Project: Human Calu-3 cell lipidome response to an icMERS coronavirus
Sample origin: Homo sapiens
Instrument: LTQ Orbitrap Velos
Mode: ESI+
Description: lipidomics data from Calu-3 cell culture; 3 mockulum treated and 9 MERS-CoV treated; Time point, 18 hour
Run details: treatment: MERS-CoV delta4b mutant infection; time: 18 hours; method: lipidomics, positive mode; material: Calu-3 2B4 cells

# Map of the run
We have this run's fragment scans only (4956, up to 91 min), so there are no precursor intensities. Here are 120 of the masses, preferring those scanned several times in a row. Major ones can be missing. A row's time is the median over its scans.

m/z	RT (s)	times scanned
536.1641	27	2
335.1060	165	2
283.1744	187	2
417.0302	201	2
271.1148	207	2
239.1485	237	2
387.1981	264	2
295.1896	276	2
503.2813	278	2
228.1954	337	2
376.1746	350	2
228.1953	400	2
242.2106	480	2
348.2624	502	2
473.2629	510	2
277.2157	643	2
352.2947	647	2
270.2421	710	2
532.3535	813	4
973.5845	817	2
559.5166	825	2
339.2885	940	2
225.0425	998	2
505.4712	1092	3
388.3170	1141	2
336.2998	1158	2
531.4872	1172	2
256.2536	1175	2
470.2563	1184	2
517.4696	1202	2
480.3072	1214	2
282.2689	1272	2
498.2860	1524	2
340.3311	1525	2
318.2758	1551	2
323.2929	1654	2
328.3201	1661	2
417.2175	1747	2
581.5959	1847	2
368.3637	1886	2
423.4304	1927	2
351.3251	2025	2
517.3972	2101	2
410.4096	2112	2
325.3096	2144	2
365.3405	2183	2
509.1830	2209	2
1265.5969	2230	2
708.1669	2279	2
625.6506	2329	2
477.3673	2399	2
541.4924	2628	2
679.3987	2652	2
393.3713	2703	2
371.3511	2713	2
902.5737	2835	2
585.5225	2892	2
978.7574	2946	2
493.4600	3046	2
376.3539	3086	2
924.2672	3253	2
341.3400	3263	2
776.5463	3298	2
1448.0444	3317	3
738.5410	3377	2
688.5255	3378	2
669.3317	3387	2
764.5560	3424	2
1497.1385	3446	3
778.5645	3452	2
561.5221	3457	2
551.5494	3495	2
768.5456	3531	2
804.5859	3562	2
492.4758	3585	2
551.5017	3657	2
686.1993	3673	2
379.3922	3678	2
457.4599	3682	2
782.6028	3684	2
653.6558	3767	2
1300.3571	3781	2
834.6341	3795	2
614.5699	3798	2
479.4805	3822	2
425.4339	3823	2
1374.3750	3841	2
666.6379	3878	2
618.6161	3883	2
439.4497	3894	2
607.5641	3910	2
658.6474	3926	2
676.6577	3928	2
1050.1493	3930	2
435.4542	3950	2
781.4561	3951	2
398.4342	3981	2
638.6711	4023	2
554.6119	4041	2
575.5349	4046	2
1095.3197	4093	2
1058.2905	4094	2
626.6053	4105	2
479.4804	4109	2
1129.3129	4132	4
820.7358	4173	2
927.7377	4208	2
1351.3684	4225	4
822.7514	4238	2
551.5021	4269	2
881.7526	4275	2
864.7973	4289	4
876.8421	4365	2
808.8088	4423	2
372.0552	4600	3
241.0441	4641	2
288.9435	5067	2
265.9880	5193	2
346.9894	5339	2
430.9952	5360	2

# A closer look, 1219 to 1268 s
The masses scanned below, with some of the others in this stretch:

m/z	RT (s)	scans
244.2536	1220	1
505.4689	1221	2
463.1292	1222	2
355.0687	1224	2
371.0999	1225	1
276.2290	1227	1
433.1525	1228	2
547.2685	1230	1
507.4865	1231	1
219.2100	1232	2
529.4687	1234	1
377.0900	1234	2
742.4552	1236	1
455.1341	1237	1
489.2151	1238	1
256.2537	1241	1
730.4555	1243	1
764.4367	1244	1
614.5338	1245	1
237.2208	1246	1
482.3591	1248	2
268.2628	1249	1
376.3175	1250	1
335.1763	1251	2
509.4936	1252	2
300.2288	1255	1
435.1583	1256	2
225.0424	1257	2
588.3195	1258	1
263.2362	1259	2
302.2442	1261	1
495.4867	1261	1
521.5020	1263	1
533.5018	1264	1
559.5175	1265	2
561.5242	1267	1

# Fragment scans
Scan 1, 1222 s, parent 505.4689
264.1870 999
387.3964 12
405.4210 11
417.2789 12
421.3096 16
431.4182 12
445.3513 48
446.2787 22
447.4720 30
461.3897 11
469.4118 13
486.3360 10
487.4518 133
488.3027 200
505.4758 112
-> Ion formula probably C30H62N2NaO2+. This ion alone may not settle the call.

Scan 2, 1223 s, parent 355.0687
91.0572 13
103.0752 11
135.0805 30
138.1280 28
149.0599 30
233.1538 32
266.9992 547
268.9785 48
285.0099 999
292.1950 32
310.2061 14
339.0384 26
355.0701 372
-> Reads as siloxane background ion.

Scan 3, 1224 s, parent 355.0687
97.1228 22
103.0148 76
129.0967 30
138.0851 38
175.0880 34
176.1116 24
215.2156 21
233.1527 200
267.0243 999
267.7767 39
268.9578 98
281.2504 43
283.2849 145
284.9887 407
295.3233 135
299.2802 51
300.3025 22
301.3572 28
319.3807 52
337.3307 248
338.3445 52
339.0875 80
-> Reads as siloxane background ion. This scan alone may not settle the call.

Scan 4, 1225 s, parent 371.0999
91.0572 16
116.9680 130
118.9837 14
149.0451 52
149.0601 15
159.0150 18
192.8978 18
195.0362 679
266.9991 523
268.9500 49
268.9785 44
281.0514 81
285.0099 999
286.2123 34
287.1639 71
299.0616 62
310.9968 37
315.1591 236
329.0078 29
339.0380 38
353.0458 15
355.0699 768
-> Reads as siloxane background ion.

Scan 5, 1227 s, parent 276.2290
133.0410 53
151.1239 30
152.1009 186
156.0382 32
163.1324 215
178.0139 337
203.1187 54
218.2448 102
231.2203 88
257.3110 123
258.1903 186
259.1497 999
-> The ion is C16H31NNaO+. This ion alone may not settle the call. Much of the strong signal is not assigned to this ion.

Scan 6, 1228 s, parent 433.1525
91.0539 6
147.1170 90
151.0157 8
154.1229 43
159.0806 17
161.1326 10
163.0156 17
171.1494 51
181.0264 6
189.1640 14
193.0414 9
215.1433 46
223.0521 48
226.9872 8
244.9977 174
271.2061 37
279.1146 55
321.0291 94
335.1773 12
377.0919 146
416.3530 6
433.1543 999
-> Precursor loses C4H8 to 377.0919. Small ions: 171.1494 C9H19N2O+, 161.1326 C12H17+, 154.1229 C9H16NO+, 147.1170 C11H15+.

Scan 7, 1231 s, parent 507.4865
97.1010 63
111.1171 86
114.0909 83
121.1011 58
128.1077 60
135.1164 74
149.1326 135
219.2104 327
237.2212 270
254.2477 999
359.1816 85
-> The ion is C32H63N2O2+.
Assigned peaks: 97.1010 = C7H13+; 111.1171 = C8H15+; 114.0909 = C6H12NO+; 121.1011 = C9H13+; 128.1077 = C7H14NO+; 135.1164 = C10H15+; 149.1326 = C11H17+; 219.2104 = C16H27+; 237.2212 = C16H29O+; 254.2477 = C16H32NO+

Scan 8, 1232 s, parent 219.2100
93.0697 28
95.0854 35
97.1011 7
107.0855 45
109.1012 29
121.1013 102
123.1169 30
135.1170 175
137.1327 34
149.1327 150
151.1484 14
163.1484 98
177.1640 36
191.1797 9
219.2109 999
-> The ion is C16H27+.
Assigned peaks: 93.0697 = C7H9+; 95.0854 = C7H11+; 97.1011 = C7H13+; 107.0855 = C8H11+; 109.1012 = C8H13+; 121.1013 = C9H13+; 123.1169 = C9H15+; 135.1170 = C10H15+; 137.1327 = C10H17+; 149.1327 = C11H17+; 151.1484 = C11H19+; 163.1484 = C12H19+; 177.1640 = C13H21+; 191.1797 = C14H23+; 219.2109 = C16H27+ precursor

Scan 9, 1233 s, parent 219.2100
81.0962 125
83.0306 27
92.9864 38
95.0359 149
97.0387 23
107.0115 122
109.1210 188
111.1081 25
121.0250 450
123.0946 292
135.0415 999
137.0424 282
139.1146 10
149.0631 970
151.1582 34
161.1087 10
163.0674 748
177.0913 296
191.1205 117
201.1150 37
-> The ion is C16H27+. This scan alone may not settle the call. Much of the strong signal is not assigned to this ion.

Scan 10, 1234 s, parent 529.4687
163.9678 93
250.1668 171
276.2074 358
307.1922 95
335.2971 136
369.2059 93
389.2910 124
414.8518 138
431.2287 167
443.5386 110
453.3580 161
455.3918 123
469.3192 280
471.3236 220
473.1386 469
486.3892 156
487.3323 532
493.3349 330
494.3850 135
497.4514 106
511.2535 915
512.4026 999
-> Ion formula probably C32H62N2NaO2+. This ion alone may not settle the call. Much of the strong signal is not assigned to this ion.

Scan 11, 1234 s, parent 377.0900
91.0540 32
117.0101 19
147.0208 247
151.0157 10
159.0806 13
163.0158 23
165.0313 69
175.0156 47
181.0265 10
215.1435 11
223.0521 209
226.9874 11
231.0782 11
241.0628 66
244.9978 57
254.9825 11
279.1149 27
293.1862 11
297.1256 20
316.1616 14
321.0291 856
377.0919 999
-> Reads as metal adduct ion.

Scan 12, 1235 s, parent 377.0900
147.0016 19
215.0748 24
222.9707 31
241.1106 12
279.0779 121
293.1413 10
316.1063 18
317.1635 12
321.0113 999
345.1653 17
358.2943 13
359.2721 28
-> Likely calcium adduct ion: CaC17H21O7+. This scan alone may not settle the call.

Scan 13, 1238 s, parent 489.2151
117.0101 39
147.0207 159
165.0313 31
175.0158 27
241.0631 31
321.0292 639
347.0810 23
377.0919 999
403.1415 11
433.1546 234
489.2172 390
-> Precursor loses C4H8 to 433.1546. Formula candidates: C28H35NaO4P+, score 0.24.

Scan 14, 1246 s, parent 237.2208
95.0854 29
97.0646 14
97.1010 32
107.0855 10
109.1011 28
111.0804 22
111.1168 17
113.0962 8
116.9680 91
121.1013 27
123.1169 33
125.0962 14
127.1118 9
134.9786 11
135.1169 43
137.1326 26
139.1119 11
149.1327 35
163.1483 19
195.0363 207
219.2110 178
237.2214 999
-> The ion is C16H29O+.
Assigned peaks: 95.0854 = C7H11+; 97.0646 = C6H9O+; 97.1010 = C7H13+; 107.0855 = C8H11+; 109.1011 = C8H13+; 111.0804 = C7H11O+; 111.1168 = C8H15+; 121.1013 = C9H13+; 123.1169 = C9H15+; 125.0962 = C8H13O+; 127.1118 = C8H15O+; 135.1169 = C10H15+; 137.1326 = C10H17+; 139.1119 = C9H15O+; 149.1327 = C11H17+; 163.1483 = C12H19+; 219.2110 = C16H27+; 237.2214 = C16H29O+ precursor

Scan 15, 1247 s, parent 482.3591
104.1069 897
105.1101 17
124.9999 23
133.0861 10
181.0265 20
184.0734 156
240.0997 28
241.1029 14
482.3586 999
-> Lipid LPC O-16:0 (C24H52NO6P, [M+H]+), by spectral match. The spectrum does not separate it from PC O-16:0.
Assigned peaks: 104.1069 = C5H14NO+; 124.9999 = C2H6O4P+; 181.0265 = C5H10O5P+; 184.0734 = C5H15NO4P+; 240.0997 = C8H19NO5P+; 482.3586 = C24H53NO6P+ precursor

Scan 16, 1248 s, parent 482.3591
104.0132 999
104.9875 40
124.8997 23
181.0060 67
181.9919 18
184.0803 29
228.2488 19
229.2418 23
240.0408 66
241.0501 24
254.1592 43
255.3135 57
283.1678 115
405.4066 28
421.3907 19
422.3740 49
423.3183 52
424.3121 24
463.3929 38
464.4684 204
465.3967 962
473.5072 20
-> The ion is C24H53NO6P+. This scan alone may not settle the call.

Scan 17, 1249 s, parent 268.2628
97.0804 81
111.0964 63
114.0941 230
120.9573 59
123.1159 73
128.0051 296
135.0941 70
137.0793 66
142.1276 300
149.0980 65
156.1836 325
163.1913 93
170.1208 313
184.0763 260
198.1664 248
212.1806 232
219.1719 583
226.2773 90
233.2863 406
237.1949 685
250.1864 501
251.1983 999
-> Ion formula probably C17H34NO+. Much of the strong signal is not assigned to this ion.

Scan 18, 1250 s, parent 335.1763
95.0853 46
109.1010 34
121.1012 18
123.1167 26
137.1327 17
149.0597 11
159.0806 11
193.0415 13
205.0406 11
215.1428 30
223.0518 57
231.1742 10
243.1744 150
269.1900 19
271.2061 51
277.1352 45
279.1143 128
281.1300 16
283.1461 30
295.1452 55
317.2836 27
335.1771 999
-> Precursor loses C4H8 to 279.1143. Small ions: 137.1327 C10H17+, 123.1167 C9H15+, 121.1012 C9H13+, 109.1010 C8H13+, 95.0853 C7H11+. Formula candidates: C20H28ClO2+, score 0.33.

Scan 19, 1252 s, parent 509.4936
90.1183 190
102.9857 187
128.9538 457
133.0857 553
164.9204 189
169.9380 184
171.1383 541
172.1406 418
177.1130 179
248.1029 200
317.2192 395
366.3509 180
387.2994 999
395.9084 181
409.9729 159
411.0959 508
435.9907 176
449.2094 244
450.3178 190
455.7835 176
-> Ion formula probably C32H63N2O2+. What was isolated is the M+2 isotope of that ion.

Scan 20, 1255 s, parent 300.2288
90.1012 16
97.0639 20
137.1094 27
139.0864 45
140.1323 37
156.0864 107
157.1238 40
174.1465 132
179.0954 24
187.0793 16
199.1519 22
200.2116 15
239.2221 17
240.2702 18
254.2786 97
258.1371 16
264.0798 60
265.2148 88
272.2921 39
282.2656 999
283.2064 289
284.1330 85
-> The ion is C18H31NNaO+. This ion alone may not settle the call. Much of the strong signal is not assigned to this ion.

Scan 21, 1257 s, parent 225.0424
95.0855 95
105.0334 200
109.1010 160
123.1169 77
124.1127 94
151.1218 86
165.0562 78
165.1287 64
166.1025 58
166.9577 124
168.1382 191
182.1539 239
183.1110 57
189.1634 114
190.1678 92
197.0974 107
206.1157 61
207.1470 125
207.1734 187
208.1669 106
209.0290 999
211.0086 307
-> No annotation.

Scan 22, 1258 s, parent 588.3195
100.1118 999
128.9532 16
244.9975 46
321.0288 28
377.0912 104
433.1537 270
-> Small ions: 100.1118 C6H14N+. Formula candidates: C29H52NO7P2+, score 0.43.

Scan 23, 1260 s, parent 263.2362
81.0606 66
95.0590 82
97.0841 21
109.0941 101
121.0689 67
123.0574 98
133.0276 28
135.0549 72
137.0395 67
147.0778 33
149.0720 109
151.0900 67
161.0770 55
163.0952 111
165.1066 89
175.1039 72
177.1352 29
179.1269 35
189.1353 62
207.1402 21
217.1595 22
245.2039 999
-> The ion is C18H31O+. This scan alone may not settle the call. Much of the strong signal is not assigned to this ion.

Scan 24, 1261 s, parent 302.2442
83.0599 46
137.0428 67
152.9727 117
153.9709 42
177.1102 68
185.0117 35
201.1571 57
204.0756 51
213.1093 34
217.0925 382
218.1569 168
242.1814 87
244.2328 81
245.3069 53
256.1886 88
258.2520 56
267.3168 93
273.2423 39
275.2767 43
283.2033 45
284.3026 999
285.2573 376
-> The ion is C18H33NNaO+. This ion alone may not settle the call. Much of the strong signal is not assigned to this ion.

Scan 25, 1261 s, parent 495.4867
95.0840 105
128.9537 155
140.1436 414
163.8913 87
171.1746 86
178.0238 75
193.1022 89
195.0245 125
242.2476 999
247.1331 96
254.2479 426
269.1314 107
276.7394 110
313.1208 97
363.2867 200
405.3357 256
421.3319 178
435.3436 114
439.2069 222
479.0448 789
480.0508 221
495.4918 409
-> Ion formula probably C31H63N2O2+.

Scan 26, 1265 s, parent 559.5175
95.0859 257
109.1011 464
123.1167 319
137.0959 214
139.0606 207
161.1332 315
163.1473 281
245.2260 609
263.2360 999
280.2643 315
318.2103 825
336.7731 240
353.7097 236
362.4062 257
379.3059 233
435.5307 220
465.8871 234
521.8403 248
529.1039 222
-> Ion formula probably C36H67N2O2+.
Assigned peaks: 95.0859 = C7H11+; 109.1011 = C8H13+; 123.1167 = C9H15+; 137.0959 = C9H13O+; 161.1332 = C12H17+; 163.1473 = C12H19+; 245.2260 = C18H29+; 263.2360 = C18H31O+; 280.2643 = C18H34NO+

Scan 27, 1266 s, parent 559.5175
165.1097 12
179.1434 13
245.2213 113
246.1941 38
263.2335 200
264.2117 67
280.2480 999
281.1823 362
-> Ion formula probably C36H67N2O2+. This ion alone may not settle the call. Much of the strong signal is not assigned to this ion.

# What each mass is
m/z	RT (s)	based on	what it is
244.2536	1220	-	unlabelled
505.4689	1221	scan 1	tentatively C30H62N2NaO2+
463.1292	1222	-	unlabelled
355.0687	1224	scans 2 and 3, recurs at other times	probably a siloxane background ion (perhaps background, or a peak's tail)
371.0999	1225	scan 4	probably a siloxane background ion
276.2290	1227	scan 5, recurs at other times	probably C16H31NNaO+ (the spectrum may be mixed) (perhaps background, or a peak's tail)
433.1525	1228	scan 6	unlabelled
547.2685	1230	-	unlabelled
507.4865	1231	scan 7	C32H63N2O2+
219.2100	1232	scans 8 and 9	C16H27+
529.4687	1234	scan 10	tentatively C32H62N2NaO2+ (the spectrum may be mixed)
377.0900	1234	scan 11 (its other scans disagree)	probably a metal adduct ion
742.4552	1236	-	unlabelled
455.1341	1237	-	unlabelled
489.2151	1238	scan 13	unlabelled
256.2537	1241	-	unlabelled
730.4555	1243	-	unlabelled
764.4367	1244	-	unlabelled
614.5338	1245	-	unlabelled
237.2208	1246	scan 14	C16H29O+
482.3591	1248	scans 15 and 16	putatively LPC O-16:0 or an isomer, C24H52NO6P [M+H]+
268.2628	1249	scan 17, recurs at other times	tentatively C17H34NO+ (the spectrum may be mixed) (perhaps background, or a peak's tail)
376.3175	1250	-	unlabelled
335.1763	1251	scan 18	unlabelled
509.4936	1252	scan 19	perhaps an isotope peak of C32H63N2O2+
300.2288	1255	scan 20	probably C18H31NNaO+ (the spectrum may be mixed)
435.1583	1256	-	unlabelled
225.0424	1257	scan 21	unlabelled
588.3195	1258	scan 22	unlabelled
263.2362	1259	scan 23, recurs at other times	probably C18H31O+ (the spectrum may be mixed) (perhaps background, or a peak's tail)
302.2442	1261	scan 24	probably C18H33NNaO+ (the spectrum may be mixed)
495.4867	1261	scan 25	tentatively C31H63N2O2+
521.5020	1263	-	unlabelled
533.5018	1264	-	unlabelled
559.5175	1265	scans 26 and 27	tentatively C36H67N2O2+
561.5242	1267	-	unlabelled